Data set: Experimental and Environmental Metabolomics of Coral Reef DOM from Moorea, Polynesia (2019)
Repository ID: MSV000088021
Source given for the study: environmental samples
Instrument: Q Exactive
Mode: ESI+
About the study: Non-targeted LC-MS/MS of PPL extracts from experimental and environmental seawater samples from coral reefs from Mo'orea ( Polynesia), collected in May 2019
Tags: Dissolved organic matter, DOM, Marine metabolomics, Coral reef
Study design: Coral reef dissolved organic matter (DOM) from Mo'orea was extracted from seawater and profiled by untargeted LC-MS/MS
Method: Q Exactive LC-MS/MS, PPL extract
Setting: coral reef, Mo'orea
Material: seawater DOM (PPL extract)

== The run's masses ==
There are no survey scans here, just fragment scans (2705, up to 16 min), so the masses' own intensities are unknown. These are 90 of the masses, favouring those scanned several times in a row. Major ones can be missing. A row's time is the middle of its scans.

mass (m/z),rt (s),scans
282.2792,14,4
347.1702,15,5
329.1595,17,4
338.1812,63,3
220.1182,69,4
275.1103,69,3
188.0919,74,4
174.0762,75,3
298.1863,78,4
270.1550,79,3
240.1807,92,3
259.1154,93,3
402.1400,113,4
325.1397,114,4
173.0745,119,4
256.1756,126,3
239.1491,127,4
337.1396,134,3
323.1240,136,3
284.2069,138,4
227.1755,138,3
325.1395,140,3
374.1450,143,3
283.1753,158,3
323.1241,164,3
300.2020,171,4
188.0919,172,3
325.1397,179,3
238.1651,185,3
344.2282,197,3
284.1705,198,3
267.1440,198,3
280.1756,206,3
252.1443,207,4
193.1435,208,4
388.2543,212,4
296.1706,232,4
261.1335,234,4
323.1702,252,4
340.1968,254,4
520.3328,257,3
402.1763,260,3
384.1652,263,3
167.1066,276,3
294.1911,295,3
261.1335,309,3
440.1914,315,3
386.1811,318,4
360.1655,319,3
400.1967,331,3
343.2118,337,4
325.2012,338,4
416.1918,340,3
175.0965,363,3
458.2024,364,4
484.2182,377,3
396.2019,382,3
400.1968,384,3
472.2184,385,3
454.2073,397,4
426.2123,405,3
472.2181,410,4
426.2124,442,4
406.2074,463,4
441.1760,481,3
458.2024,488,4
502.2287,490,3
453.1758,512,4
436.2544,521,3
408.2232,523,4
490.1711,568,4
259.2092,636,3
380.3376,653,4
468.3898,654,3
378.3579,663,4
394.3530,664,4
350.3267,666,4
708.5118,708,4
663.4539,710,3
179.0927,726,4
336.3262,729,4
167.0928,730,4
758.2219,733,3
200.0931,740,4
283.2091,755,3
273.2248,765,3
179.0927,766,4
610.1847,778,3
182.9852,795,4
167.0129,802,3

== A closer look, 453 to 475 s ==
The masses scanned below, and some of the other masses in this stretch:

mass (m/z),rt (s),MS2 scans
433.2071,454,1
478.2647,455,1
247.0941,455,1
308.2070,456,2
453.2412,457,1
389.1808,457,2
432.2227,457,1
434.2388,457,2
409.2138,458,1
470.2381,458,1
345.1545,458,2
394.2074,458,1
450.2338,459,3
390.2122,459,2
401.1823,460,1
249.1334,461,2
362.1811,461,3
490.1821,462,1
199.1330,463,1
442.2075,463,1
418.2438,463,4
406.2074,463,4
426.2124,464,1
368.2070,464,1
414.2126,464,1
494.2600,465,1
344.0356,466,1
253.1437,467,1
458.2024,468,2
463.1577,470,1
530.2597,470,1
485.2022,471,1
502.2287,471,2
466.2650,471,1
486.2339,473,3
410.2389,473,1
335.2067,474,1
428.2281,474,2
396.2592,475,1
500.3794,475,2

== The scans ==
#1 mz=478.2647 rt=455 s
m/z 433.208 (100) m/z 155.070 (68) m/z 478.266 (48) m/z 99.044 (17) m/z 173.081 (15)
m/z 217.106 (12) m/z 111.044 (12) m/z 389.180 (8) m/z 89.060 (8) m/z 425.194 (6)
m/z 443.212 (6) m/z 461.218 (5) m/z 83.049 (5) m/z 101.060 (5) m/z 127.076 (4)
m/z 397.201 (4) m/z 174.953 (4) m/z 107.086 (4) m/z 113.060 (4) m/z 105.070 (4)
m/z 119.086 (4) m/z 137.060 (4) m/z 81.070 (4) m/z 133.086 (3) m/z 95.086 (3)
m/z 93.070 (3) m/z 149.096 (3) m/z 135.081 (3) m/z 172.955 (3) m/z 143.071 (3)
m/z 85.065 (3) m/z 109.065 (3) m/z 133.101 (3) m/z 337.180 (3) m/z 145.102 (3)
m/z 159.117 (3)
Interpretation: Likely formula C22H36O10 ([M+NH4]+, ion C22H40NO10+). This scan alone may not settle the call. (p = 0.75).
Peaks: 83.049 = C5H7O+; 89.060 = C4H9O2+; 99.044 = C5H7O2+; 101.060 = C5H9O2+; 111.044 = C6H7O2+; 127.076 = C7H11O2+; 155.070 = C8H11O3+; 173.081 = C8H13O4+; 389.180 = C18H29O9+ loss of C4H11NO; 433.208 = C20H33O10+ loss of C2H7N; 478.266 = precursor

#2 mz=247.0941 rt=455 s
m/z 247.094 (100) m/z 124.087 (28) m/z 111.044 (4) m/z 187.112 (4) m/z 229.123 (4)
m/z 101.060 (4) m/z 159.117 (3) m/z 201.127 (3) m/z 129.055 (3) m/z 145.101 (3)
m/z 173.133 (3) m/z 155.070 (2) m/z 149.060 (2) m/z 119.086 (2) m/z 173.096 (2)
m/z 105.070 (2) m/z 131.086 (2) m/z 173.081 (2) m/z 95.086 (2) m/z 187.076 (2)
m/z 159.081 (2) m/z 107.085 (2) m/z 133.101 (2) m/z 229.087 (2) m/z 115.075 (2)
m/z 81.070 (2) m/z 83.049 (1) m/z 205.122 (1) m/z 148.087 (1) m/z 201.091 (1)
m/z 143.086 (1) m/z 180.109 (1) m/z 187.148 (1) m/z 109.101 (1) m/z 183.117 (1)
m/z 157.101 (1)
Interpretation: Likely formula C12H16O4 ([M+Na]+, ion C12H16NaO4+).

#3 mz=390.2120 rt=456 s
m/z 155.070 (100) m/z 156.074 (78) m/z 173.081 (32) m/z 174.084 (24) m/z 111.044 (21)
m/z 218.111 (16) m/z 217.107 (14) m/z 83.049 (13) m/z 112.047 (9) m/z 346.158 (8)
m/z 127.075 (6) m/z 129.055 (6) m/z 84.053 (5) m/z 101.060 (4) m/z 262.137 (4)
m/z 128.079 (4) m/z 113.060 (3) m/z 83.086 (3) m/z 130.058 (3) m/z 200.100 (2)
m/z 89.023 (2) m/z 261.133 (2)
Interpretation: Likely formula C18H28O8 ([M+NH4]+, ion C18H32NO8+). (p = 0.80).
Peaks: 83.049 = C5H7O+; 101.060 = C5H9O2+; 111.044 = C6H7O2+; 127.075 = C7H11O2+; 129.055 = C6H9O3+; 155.070 = C8H11O3+; 173.081 = C8H13O4+; 217.107 = C10H17O5+

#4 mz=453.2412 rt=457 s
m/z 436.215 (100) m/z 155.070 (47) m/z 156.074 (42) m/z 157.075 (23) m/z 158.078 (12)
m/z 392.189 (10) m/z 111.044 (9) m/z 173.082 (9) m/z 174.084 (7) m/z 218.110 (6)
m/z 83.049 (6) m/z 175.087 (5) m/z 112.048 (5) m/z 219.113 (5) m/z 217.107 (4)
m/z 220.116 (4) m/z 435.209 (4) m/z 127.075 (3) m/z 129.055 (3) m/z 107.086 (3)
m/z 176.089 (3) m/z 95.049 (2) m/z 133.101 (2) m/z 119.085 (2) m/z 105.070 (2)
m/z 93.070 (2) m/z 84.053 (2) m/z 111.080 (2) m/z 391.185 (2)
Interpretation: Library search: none. Formula: undetermined. Mass differences fit NH3 to 436.215. By mass alone: 155.070 C8H11O3+, 111.044 C6H7O2+, 83.049 C5H7O+.

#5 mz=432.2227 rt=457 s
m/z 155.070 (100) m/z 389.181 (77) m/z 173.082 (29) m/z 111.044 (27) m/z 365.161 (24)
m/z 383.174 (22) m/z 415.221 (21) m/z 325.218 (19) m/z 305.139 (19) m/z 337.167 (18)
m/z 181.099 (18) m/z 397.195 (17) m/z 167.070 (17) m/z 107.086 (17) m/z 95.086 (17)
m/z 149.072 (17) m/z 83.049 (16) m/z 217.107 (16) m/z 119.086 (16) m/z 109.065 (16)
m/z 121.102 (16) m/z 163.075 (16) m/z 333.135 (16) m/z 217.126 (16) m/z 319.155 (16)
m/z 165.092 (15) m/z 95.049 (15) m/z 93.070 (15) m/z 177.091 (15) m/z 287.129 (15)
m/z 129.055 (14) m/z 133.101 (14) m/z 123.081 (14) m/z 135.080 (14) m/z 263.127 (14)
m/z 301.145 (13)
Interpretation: Best ion formula, uncertain: C20H34NO9+. (p = 0.54).
Peaks: 83.049 = C5H7O+; 93.070 = C7H9+; 95.049 = C6H7O+; 95.086 = C7H11+; 107.086 = C8H11+; 109.065 = C7H9O+; 111.044 = C6H7O2+; 119.086 = C9H11+; 121.102 = C9H13+; 123.081 = C8H11O+; 129.055 = C6H9O3+; 133.101 = C10H13+; 135.080 = C9H11O+; 155.070 = C8H11O3+; 163.075 = C10H11O2+; 165.092 = C10H13O2+; 167.070 = C9H11O3+; 173.082 = C8H13O4+; 177.091 = C11H13O2+; 217.107 = C10H17O5+; 287.129 = C17H19O4+; 301.145 = C18H21O4+; 305.139 = C17H21O5+; 319.155 = C18H23O5+; 333.135 = C18H21O6+; 365.161 = C19H25O7+; 389.181 = C18H29O9+ loss of C2H5N; 415.221 = C20H33NO8+•

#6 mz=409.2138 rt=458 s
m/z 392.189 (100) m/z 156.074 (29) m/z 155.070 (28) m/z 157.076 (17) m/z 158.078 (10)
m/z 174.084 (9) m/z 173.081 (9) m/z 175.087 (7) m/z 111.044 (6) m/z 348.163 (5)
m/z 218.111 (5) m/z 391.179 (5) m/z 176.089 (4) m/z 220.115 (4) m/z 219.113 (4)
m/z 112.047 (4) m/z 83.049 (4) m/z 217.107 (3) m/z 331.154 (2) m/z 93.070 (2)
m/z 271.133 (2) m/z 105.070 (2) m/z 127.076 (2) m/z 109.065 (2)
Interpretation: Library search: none. Formula: undetermined. By mass alone: 157.076 C10H9N2+, 155.070 C8H11O3+, 111.044 C6H7O2+.

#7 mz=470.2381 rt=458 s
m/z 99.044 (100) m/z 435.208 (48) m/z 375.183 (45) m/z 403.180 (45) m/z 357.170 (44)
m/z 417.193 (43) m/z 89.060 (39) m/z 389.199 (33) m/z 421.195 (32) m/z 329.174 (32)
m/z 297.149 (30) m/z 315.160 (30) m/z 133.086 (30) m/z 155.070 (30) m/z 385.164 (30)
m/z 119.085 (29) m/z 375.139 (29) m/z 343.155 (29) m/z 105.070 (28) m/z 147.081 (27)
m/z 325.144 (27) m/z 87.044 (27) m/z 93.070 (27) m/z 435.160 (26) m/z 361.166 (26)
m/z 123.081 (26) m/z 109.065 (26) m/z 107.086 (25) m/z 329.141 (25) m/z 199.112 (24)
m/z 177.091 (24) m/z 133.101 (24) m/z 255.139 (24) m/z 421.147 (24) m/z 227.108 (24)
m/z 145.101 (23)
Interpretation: Best ion formula, uncertain: C23H36NO9+. (p = 0.78).
Peaks: 87.044 = C4H7O2+; 89.060 = C4H9O2+; 93.070 = C7H9+; 99.044 = C5H7O2+; 105.070 = C8H9+; 107.086 = C8H11+; 109.065 = C7H9O+; 119.085 = C9H11+; 123.081 = C8H11O+; 133.086 = C6H13O3+; 133.101 = C10H13+; 145.101 = C11H13+; 147.081 = C10H11O+; 155.070 = C8H11O3+; 177.091 = C11H13O2+; 199.112 = C14H15O+; 325.144 = C20H21O4+; 329.174 = C20H25O4+; 343.155 = C20H23O5+; 357.170 = C21H25O5+; 361.166 = C20H25O6+; 385.164 = C22H25O6+; 417.193 = C23H29O7+ loss of 2 H2O + NH3

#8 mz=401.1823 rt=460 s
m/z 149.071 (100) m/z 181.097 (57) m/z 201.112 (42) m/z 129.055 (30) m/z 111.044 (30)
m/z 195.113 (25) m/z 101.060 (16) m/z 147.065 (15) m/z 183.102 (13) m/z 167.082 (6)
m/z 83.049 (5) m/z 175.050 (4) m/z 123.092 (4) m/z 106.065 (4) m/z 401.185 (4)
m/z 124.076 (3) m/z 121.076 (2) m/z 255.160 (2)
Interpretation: Best ion formula, uncertain: C20H25N4O5+. (p = 0.57).
Peaks: 83.049 = C5H7O+; 101.060 = C5H9O2+; 111.044 = C6H7O2+; 123.092 = C7H11N2+; 129.055 = C6H9O3+; 147.065 = C6H11O4+; 149.071 = C8H9N2O+; 167.082 = C8H11N2O2+; 175.050 = C9H7N2O2+; 181.097 = C9H13N2O2+; 195.113 = C10H15N2O2+; 201.112 = C10H17O4+; 401.185 = precursor
Chance of each structure for C20H24N4O5 [M+H]+: Cn1cccc1C(CNC(=O)C(=O)Nc1ccc2c(c1)OCO2)N1CCOCC1: 0.13; none of these: 0.87

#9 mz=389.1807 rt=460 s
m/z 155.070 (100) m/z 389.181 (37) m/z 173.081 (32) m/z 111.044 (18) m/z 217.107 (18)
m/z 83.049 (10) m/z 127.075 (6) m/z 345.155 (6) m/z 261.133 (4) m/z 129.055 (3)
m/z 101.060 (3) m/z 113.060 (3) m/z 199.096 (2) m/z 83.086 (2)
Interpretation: Best ion formula, uncertain: C18H29O9+. (p = 0.85).
Peaks: 83.049 = C5H7O+; 111.044 = C6H7O2+; 127.075 = C7H11O2+; 155.070 = C8H11O3+; 173.081 = C8H13O4+; 217.107 = C10H17O5+; 345.155 = C16H25O8+ loss of C2H4O; 389.181 = precursor

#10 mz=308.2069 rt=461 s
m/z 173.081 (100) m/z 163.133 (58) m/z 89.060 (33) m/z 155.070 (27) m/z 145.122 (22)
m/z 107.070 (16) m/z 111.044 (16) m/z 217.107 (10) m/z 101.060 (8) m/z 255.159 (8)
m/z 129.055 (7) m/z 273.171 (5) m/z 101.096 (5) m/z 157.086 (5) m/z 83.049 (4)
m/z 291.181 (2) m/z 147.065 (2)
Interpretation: Ion formula C14H30NO6+; adduct and structure open. (p = 1.00).
Peaks: 89.060 = C4H9O2+; 101.060 = C5H9O2+; 101.096 = C6H13O+; 107.070 = C4H11O3+; 111.044 = C6H7O2+; 129.055 = C6H9O3+; 145.122 = C8H17O2+; 155.070 = C8H11O3+; 157.086 = C8H13O3+; 163.133 = C8H19O3+; 255.159 = C14H23O4+ loss of 2 H2O + NH3; 273.171 = C14H25O5+ loss of H2O + NH3

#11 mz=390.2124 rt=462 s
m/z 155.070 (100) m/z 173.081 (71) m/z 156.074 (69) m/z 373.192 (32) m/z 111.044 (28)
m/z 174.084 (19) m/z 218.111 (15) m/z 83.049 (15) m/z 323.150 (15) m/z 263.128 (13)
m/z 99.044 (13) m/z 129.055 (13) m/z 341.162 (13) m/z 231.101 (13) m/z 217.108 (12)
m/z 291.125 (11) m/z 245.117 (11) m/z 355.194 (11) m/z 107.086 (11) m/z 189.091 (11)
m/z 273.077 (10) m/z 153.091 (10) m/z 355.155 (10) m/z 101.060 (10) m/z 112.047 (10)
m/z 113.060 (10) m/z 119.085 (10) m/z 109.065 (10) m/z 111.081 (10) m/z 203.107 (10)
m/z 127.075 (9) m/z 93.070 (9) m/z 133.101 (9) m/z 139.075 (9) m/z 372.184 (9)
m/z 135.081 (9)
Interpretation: Likely formula C18H28O8 ([M+NH4]+, ion C18H32NO8+). (p = 0.98).
Peaks: 83.049 = C5H7O+; 93.070 = C7H9+; 99.044 = C5H7O2+; 101.060 = C5H9O2+; 107.086 = C8H11+; 109.065 = C7H9O+; 111.044 = C6H7O2+; 111.081 = C7H11O+; 113.060 = C6H9O2+; 119.085 = C9H11+; 127.075 = C7H11O2+; 129.055 = C6H9O3+; 133.101 = C10H13+; 135.081 = C9H11O+; 139.075 = C8H11O2+; 153.091 = C9H13O2+; 155.070 = C8H11O3+; 173.081 = C8H13O4+; 189.091 = C12H13O2+; 203.107 = C13H15O2+; 217.108 = C10H17O5+; 245.117 = C15H17O3+; 263.128 = C15H19O4+; 323.150 = C17H23O6+

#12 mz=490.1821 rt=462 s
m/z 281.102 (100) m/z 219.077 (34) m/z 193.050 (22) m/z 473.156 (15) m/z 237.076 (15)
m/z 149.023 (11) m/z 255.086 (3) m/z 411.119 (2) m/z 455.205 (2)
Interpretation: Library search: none. Tentative formulas, best first: C23H28N3O9+ 0.83. Assuming C23H28N3O9+: fragment formulas: 473.156 C23H25N2O9+, 281.102 C14H17O6+, 237.076 C12H13O5+, 219.077 C11H11N2O3+, 193.050 C10H9O4+, 149.023 C8H5O3+. Mass differences fit NH3 to 473.156.

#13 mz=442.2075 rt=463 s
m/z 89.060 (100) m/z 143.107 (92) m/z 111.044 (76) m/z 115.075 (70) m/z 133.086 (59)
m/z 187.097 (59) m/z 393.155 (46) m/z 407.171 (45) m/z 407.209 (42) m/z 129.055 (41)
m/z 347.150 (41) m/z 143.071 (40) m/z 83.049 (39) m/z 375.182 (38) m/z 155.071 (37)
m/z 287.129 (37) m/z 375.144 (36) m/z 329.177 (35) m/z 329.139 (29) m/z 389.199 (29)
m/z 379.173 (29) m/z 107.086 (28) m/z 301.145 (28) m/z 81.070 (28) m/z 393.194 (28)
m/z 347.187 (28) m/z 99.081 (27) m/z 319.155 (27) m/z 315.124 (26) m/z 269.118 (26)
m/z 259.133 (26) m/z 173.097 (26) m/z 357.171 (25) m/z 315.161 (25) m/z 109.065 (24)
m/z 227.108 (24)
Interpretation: Ion formula C21H32NO9+; adduct and structure open. (p = 0.99).
Peaks: 81.070 = C6H9+; 83.049 = C5H7O+; 89.060 = C4H9O2+; 99.081 = C6H11O+; 107.086 = C8H11+; 109.065 = C7H9O+; 111.044 = C6H7O2+; 115.075 = C6H11O2+; 129.055 = C6H9O3+; 133.086 = C6H13O3+; 143.071 = C7H11O3+; 143.107 = C8H15O2+; 155.071 = C8H11O3+; 173.097 = C12H13O+; 187.097 = C9H15O4+; 259.133 = C16H19O3+; 301.145 = C18H21O4+; 315.124 = C18H19O5+; 315.161 = C19H23O4+; 319.155 = C18H23O5+; 329.139 = C19H21O5+; 347.150 = C19H23O6+; 375.144 = C20H23O7+; 393.155 = C20H25O8+; 407.171 = C21H27O8+ loss of H2O + NH3

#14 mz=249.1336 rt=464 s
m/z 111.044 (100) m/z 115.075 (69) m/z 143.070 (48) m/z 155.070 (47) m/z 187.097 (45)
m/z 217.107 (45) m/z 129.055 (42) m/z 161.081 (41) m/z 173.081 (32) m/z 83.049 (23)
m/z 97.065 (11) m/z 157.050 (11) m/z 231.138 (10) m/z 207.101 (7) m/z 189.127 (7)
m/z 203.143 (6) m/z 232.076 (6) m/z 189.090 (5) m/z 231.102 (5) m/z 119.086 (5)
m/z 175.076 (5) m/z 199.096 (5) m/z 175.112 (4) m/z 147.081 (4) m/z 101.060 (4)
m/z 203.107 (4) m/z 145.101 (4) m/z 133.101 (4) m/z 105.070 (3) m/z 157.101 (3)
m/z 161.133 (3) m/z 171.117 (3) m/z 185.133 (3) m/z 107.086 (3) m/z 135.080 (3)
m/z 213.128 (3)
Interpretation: Likely formula C11H20O6 ([M+H]+, ion C11H21O6+). (p = 0.97).
Peaks: 83.049 = C5H7O+; 97.065 = C6H9O+; 101.060 = C5H9O2+; 111.044 = C6H7O2+; 115.075 = C6H11O2+; 119.086 = C9H11+; 129.055 = C6H9O3+; 143.070 = C7H11O3+; 147.081 = C10H11O+; 155.070 = C8H11O3+; 161.081 = C7H13O4+ loss of C4H8O2; 173.081 = C8H13O4+ loss of C3H8O2; 187.097 = C9H15O4+ loss of C2H6O2; 199.096 = C10H15O4+; 217.107 = C10H17O5+ loss of CH4O
Chance of each structure for C11H20O6 [M+H]+: 6-O-[2-(2-hydroxyethoxy)ethyl] 1-O-methyl hexanedioate, COC(=O)CCCCC(=O)OCCOCCO (in silico): 0.13; O=C(O)CCCCCC(=O)OCCOCCO (in silico): 0.04; none of these: 0.83

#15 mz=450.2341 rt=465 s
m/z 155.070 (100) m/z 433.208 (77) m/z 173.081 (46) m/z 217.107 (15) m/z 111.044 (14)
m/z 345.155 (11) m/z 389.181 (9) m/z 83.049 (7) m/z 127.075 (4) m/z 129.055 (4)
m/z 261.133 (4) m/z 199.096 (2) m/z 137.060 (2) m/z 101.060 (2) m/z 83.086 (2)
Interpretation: Likely 1,4,7,14,17,20-hexaoxacyclohexacosane-8,13,21,26-tetrone, O=C1CCCCC(=O)OCCOCCOC(=O)CCCCC(=O)OCCOCCO1 (C20H32O10, [M+NH4]+). (p = 0.73).
Peaks: 83.049 = C5H7O+; 111.044 = C6H7O2+; 127.075 = C7H11O2+; 155.070 = C8H11O3+; 173.081 = C8H13O4+; 217.107 = C10H17O5+; 345.155 = C16H25O8+; 389.181 = C18H29O9+ loss of C2H7NO; 433.208 = C20H33O10+ loss of NH3
Chance of each structure for C20H32O10 [M+NH4]+: 1,4,7,14,17,20-hexaoxacyclohexacosane-8,13,21,26-tetrone, O=C1CCCCC(=O)OCCOCCOC(=O)CCCCC(=O)OCCOCCO1: 0.73; none of these: 0.27

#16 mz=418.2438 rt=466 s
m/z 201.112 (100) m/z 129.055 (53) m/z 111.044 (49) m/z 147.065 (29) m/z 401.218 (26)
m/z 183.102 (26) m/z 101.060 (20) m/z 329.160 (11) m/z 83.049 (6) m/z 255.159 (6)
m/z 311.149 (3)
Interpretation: Tentative: (AA-BD)2 cylic (C20H32O8, [M+NH4]+), O=C1CCCCC(=O)OCCCCOC(=O)CCCCC(=O)OCCCCO1, or a close isomer.
Peaks: 83.049 = C5H7O+; 101.060 = C5H9O2+; 111.044 = C6H7O2+; 129.055 = C6H9O3+; 147.065 = C6H11O4+; 183.102 = C10H15O3+; 201.112 = C10H17O4+; 255.159 = C14H23O4+; 401.218 = C20H33O8+ loss of NH3

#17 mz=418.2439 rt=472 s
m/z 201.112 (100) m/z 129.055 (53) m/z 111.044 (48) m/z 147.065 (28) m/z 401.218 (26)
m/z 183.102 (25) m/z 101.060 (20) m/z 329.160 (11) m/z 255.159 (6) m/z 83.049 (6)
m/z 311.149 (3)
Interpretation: Level 3: C20H32O8 | [M+NH4]+ | (AA-BD)2 cylic or isomer | O=C1CCCCC(=O)OCCCCOC(=O)CCCCC(=O)OCCCCO1.
Peaks: 83.049 = C5H7O+; 101.060 = C5H9O2+; 111.044 = C6H7O2+; 129.055 = C6H9O3+; 147.065 = C6H11O4+; 183.102 = C10H15O3+; 201.112 = C10H17O4+; 255.159 = C14H23O4+; 401.218 = C20H33O8+ loss of NH3

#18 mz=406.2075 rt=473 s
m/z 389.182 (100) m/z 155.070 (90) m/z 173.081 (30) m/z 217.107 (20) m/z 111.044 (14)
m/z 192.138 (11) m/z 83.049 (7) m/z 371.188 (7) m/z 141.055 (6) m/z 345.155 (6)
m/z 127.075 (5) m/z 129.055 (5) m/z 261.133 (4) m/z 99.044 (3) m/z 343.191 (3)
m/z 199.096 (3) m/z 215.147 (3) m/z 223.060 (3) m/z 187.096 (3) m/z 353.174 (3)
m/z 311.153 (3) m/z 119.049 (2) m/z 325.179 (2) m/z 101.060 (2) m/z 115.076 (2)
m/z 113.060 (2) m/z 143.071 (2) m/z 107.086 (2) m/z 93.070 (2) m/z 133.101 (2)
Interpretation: [M+NH4]+ of C18H28O9; best candidate, uncertain: 1,4,7,14,17-pentaoxacyclotricosane-8,13,18,23-tetrone, O=C1CCCCC(=O)OCCOC(=O)CCCCC(=O)OCCOCCO1. (p = 0.61). Class: Carboxylic acids and derivatives.
Peaks: 83.049 = C5H7O+; 111.044 = C6H7O2+; 127.075 = C7H11O2+; 129.055 = C6H9O3+; 141.055 = C7H9O3+; 155.070 = C8H11O3+; 173.081 = C8H13O4+; 192.138 = C12H18NO+; 217.107 = C10H17O5+; 345.155 = C16H25O8+ loss of C2H7NO; 389.182 = C18H29O9+ loss of NH3
Chance of each structure for C18H28O9 [M+NH4]+: 1,4,7,14,17-pentaoxacyclotricosane-8,13,18,23-tetrone, O=C1CCCCC(=O)OCCOC(=O)CCCCC(=O)OCCOCCO1: 0.61; none of these: 0.39

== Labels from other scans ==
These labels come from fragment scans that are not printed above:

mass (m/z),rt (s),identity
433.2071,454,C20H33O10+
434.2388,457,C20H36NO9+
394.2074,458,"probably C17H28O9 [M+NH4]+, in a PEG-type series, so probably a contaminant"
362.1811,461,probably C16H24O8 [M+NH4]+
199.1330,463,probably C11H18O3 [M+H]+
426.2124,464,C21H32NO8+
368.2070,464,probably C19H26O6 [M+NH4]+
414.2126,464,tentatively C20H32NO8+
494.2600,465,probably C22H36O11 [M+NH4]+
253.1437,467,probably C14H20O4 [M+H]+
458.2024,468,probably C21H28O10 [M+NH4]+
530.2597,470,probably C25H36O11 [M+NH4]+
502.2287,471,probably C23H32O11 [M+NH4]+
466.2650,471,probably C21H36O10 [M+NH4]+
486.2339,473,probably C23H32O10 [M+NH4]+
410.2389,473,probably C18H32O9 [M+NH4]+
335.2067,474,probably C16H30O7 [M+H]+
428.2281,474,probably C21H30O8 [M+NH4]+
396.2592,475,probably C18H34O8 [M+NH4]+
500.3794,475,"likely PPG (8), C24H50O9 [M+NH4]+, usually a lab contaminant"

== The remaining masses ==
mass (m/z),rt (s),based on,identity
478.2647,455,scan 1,probably C22H36O10 [M+NH4]+
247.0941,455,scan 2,probably C12H16O4 [M+Na]+
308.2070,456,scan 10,C14H30NO6+
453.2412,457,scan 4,unlabelled
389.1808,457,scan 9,tentatively C18H29O9+
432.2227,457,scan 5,tentatively C20H34NO9+
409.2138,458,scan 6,unlabelled
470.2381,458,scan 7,tentatively C23H36NO9+
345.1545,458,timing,probably [M+H]+ of the molecule that gives 362.1811 (C16H24O8)
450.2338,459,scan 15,"likely 1,4,7,14,17,20-hexaoxacyclohexacosane-8,13,21,26-tetrone, C20H32O10 [M+NH4]+, usually a lab contaminant"
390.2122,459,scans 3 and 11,probably C18H28O8 [M+NH4]+
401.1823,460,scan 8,tentatively C20H25N4O5+
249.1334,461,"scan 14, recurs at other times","probably C11H20O6 [M+H]+ (perhaps background, or a peak's tail)"
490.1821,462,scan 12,unlabelled
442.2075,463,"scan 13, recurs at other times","C21H32NO9+ (perhaps background, or a peak's tail)"
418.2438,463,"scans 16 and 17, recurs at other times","tentatively (AA-BD)2 cylic or an isomer, C20H32O8 [M+NH4]+, usually a lab contaminant (perhaps background, or a peak's tail)"
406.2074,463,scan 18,"tentatively 1,4,7,14,17-pentaoxacyclotricosane-8,13,18,23-tetrone, C18H28O9 [M+NH4]+, usually a lab contaminant"
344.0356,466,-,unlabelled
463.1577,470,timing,probably [M+Na]+ of the molecule that gives 458.2024 (C21H28O10)
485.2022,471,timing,probably [M+H]+ of the molecule that gives 502.2287 (C23H32O11)

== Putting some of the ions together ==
- At 461 s, 2 masses probably come from one molecule, C16H24O8: 362.1811 [M+NH4]+ and 345.1545 [M+H]+.
- At 468 s, 2 masses probably come from one molecule, C21H28O10: 458.2024 [M+NH4]+ and 463.1577 [M+Na]+.
- At 471 s, 2 masses probably come from one molecule, C23H32O11: 502.2287 [M+NH4]+ and 485.2022 [M+H]+.